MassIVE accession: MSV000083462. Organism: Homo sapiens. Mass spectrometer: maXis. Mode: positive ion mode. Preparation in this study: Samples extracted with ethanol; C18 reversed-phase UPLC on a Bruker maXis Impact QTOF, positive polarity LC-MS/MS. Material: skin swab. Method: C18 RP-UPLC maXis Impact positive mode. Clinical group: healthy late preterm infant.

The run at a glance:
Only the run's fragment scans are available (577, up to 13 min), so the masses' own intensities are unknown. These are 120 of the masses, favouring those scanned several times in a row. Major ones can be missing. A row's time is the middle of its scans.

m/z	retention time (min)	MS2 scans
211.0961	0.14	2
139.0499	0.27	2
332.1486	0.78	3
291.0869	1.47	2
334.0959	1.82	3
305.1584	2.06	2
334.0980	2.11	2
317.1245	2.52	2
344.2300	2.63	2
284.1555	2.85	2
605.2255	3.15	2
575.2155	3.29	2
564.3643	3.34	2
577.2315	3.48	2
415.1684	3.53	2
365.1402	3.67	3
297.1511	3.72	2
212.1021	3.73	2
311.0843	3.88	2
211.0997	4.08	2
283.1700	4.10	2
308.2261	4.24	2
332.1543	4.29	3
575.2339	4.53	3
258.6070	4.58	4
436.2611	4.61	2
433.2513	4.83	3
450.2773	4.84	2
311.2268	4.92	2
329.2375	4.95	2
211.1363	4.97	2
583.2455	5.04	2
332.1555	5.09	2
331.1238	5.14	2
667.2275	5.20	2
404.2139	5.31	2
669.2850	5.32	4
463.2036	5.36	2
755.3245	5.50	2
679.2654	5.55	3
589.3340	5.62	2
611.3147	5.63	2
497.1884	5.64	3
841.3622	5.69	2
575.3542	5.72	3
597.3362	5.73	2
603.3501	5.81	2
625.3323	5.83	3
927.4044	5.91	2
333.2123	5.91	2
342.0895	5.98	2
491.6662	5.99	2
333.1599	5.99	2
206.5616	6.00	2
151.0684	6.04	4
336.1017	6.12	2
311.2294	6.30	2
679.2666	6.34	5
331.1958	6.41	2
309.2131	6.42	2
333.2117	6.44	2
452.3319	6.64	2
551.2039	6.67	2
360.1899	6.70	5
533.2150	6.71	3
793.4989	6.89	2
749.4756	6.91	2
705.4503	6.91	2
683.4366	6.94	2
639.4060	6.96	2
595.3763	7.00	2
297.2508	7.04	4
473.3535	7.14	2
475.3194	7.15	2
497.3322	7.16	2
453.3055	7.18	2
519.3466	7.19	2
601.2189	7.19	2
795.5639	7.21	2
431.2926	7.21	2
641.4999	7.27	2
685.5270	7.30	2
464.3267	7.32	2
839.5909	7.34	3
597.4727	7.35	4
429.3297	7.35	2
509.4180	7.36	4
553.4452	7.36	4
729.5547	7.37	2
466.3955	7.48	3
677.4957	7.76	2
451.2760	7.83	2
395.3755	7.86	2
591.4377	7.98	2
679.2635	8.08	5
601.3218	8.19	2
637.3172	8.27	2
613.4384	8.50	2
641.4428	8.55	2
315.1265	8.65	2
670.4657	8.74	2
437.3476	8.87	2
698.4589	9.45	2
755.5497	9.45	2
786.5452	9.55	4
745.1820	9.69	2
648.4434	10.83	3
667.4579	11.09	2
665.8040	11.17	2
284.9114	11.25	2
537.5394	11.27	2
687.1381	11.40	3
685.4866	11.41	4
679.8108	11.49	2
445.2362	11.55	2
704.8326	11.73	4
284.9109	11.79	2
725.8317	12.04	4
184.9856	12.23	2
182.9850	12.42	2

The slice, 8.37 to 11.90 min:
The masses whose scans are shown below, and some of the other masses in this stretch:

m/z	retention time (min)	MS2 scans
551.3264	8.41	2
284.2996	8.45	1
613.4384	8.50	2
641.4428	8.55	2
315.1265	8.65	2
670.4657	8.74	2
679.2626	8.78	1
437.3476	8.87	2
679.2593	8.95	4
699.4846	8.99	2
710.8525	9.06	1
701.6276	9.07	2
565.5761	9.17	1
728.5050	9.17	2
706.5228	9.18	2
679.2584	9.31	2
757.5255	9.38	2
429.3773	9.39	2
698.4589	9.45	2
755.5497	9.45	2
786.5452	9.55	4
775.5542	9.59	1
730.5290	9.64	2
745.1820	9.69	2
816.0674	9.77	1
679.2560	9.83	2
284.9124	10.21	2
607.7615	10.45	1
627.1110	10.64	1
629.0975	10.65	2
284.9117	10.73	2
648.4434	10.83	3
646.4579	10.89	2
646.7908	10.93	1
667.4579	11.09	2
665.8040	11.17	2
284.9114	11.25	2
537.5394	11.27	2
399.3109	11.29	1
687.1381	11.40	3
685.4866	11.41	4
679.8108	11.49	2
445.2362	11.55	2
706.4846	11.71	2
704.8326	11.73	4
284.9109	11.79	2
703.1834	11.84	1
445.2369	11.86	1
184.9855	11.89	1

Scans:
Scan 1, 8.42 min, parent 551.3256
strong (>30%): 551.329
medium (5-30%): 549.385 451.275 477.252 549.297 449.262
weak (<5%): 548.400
Likely formula C33H43FN2O4 ([M+H]+, ion C33H44FN2O4+). A better scan would help confirm this.
Candidates for C33H43FN2O4 [M+H]+, with the chance of each:
- 0.27 Cc1nc2c(cc(C3CCC(C)(C)CC3)n2C)c(-c2cc(F)c3c(c2C)CCCO3)c1C(OC(C)(C)C)C(=O)O
- 0.73 not listed
Peak assignments:
- m/z 477.252 C29H34FN2O3+ (C4H10O lost)
- m/z 551.329 precursor

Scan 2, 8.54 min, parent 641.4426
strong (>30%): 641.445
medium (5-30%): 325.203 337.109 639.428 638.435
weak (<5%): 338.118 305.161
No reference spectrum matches. Tentative formulas, best first: C39H61O7+ 0.11.

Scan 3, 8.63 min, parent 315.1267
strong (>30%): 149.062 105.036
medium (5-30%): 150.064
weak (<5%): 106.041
[M+H]+ of C18H18O5; probably Diethylene glycol dibenzoate, O=C(OCCOCCOC(=O)c1ccccc1)c1ccccc1 or a near isomer.
Candidates for C18H18O5 [M+H]+, with the chance of each:
- 0.45 Diethylene glycol dibenzoate, O=C(OCCOCCOC(=O)c1ccccc1)c1ccccc1
- 0.55 not listed
Peak assignments:
- m/z 149.062 C9H9O2+

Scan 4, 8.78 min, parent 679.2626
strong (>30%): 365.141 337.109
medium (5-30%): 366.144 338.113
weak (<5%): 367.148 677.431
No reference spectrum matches. Tentative formulas, best first: C33H43O15+ 0.30.

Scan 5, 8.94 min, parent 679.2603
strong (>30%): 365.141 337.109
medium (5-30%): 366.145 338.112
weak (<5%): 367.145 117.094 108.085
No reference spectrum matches. Tentative formulas, best first: C33H43O15+ 0.46.

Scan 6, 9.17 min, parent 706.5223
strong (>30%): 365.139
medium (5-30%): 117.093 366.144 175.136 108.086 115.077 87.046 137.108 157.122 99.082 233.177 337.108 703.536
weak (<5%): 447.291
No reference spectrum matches. No formula scored well. Fragments with one fitting formula: 99.082 C6H11O+, 87.046 C4H7O2+.

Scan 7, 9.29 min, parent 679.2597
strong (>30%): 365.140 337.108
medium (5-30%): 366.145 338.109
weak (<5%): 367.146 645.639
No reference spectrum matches. Tentative formulas, best first: C33H43O15+ 0.40.

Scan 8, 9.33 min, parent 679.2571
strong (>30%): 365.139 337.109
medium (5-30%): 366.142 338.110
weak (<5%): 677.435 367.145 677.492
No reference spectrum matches. Tentative formulas, best first: C33H43O15+ 0.27.

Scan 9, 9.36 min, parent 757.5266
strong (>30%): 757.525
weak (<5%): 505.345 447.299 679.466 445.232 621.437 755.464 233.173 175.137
Best ion formula, uncertain: C42H75N2NaO6P+. Another ion of the same compound would help confirm this.

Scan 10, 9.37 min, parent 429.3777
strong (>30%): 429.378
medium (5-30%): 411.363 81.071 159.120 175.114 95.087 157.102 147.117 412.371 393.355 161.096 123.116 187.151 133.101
Composition C29H49O2+; not identified further. A better scan would help confirm this.
Peak assignments:
- m/z 81.071 C6H9+
- m/z 95.087 C7H11+
- m/z 123.116 C9H15+
- m/z 133.101 C10H13+
- m/z 147.117 C11H15+
- m/z 157.102 C12H13+
- m/z 161.096 C11H13O+
- m/z 175.114 C12H15O+
- m/z 393.355 C29H45+ (2 H2O lost)
- m/z 411.363 C29H47O+ (H2O lost)
- m/z 429.378 precursor

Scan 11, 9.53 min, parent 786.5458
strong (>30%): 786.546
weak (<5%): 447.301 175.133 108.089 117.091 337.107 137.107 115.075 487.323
A weak lead: PC O-36:6, C44H78NO7P, [M+Na]+. Another ion of the same compound would help confirm this.
Peak assignments:
- m/z 115.075 C6H11O2+
- m/z 117.091 C6H13O2+
- m/z 175.133 C9H19O3+
- m/z 487.323 C26H48O6P+
- m/z 786.546 precursor

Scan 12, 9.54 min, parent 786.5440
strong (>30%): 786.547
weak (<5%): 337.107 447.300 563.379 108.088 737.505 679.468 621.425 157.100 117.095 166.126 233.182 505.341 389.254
Best ion formula, uncertain: C44H78NNaO7P+. Another ion of the same compound would help confirm this.

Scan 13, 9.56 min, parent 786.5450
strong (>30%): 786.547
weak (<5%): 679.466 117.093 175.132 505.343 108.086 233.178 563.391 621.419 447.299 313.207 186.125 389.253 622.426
Likely the lipid PC O-36:6 (C44H78NO7P, [M+Na]+). Another ion of the same compound would help confirm this.
Peak assignments:
- m/z 117.093 C6H13O2+
- m/z 175.132 C9H19O3+
- m/z 186.125 C11H17NNa+
- m/z 786.547 precursor

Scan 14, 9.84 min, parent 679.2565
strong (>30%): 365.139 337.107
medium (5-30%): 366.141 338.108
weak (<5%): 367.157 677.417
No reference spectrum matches. Tentative formulas, best first: C33H43O15+ 0.16.

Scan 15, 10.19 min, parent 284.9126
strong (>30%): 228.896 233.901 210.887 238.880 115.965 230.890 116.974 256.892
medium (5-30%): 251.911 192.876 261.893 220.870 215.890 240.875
Likely inorganic or metal-containing ion.

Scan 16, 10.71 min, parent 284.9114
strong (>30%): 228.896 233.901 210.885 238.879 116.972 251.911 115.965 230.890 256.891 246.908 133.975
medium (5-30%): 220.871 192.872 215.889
Likely inorganic or metal-containing ion.

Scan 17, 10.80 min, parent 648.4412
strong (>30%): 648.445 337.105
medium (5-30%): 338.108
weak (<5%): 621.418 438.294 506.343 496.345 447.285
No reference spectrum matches. Tentative formulas, best first: C37H63NO6P+ 0.14.

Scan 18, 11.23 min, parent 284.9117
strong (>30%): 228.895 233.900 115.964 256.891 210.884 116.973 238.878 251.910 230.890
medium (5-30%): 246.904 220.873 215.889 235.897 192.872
Likely inorganic or metal-containing ion.

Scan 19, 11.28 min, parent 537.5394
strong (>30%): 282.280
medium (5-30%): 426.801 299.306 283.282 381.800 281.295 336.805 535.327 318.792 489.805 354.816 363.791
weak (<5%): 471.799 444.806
Tentatively N-[2-(hexadecanoylamino)ethyl]hexadecanamide, CCCCCCCCCCCCCCCC(=O)NCCNC(=O)CCCCCCCCCCCCCCC or a related isomer (C34H68N2O2, [M+H]+). Class: Fatty Acyls.
Peak assignments:
- m/z 281.295 C18H37N2+
- m/z 282.280 C18H36NO+
- m/z 299.306 C18H39N2O+

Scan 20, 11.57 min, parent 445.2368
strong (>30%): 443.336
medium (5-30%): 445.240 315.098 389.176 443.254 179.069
Best ion formula, uncertain: C20H39NaO7P+. A better scan would help confirm this. Much of the strong signal is not assigned to this ion.

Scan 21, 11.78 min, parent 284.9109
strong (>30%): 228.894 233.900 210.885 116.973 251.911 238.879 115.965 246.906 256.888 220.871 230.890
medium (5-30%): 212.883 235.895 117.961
Likely inorganic or metal-containing ion.

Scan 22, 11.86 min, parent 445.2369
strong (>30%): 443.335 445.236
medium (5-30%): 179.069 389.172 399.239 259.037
Best ion formula, uncertain: C20H39NaO7P+. A better scan would help confirm this. Much of the strong signal is not assigned to this ion.

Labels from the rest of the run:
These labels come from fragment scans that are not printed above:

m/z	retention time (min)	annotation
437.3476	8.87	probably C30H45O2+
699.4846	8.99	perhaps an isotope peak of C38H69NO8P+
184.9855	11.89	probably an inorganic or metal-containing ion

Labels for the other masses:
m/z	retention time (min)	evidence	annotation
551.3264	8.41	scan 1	probably C33H43FN2O4 [M+H]+
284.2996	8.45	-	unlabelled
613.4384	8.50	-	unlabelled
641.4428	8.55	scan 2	unlabelled
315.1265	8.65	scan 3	likely Diethylene glycol dibenzoate or an isomer, C18H18O5 [M+H]+, usually a lab contaminant
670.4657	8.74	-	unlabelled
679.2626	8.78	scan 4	unlabelled
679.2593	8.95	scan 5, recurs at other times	unlabelled (perhaps background, or a peak's tail)
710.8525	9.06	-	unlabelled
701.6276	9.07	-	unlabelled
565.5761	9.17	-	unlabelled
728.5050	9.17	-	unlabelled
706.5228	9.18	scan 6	unlabelled
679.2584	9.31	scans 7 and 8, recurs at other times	unlabelled (perhaps background, or a peak's tail)
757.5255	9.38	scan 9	tentatively C42H75N2NaO6P+
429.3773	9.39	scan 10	probably C29H49O2+
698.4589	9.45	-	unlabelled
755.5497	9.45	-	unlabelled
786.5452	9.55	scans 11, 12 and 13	likely PC O-36:6, C44H78NO7P [M+Na]+
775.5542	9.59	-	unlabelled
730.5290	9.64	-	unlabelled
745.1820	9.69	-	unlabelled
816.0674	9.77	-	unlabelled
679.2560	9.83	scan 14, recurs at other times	unlabelled (perhaps background, or a peak's tail)
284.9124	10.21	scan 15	probably an inorganic or metal-containing ion
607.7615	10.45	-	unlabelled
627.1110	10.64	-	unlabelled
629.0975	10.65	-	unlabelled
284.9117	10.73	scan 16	probably an inorganic or metal-containing ion
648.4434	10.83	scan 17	unlabelled
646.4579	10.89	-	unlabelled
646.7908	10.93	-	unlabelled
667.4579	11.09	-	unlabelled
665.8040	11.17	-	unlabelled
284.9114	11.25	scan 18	probably an inorganic or metal-containing ion
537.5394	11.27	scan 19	tentatively N-[2-(hexadecanoylamino)ethyl]hexadecanamide or an isomer, C34H68N2O2 [M+H]+, usually a lab contaminant
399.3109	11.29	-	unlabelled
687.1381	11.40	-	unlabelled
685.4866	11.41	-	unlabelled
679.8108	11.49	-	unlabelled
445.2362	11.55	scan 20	tentatively C20H39NaO7P+ (the spectrum may be mixed)
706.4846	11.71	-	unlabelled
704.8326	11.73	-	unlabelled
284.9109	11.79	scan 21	probably an inorganic or metal-containing ion
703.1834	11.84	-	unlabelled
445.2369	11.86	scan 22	tentatively C20H39NaO7P+ (the spectrum may be mixed)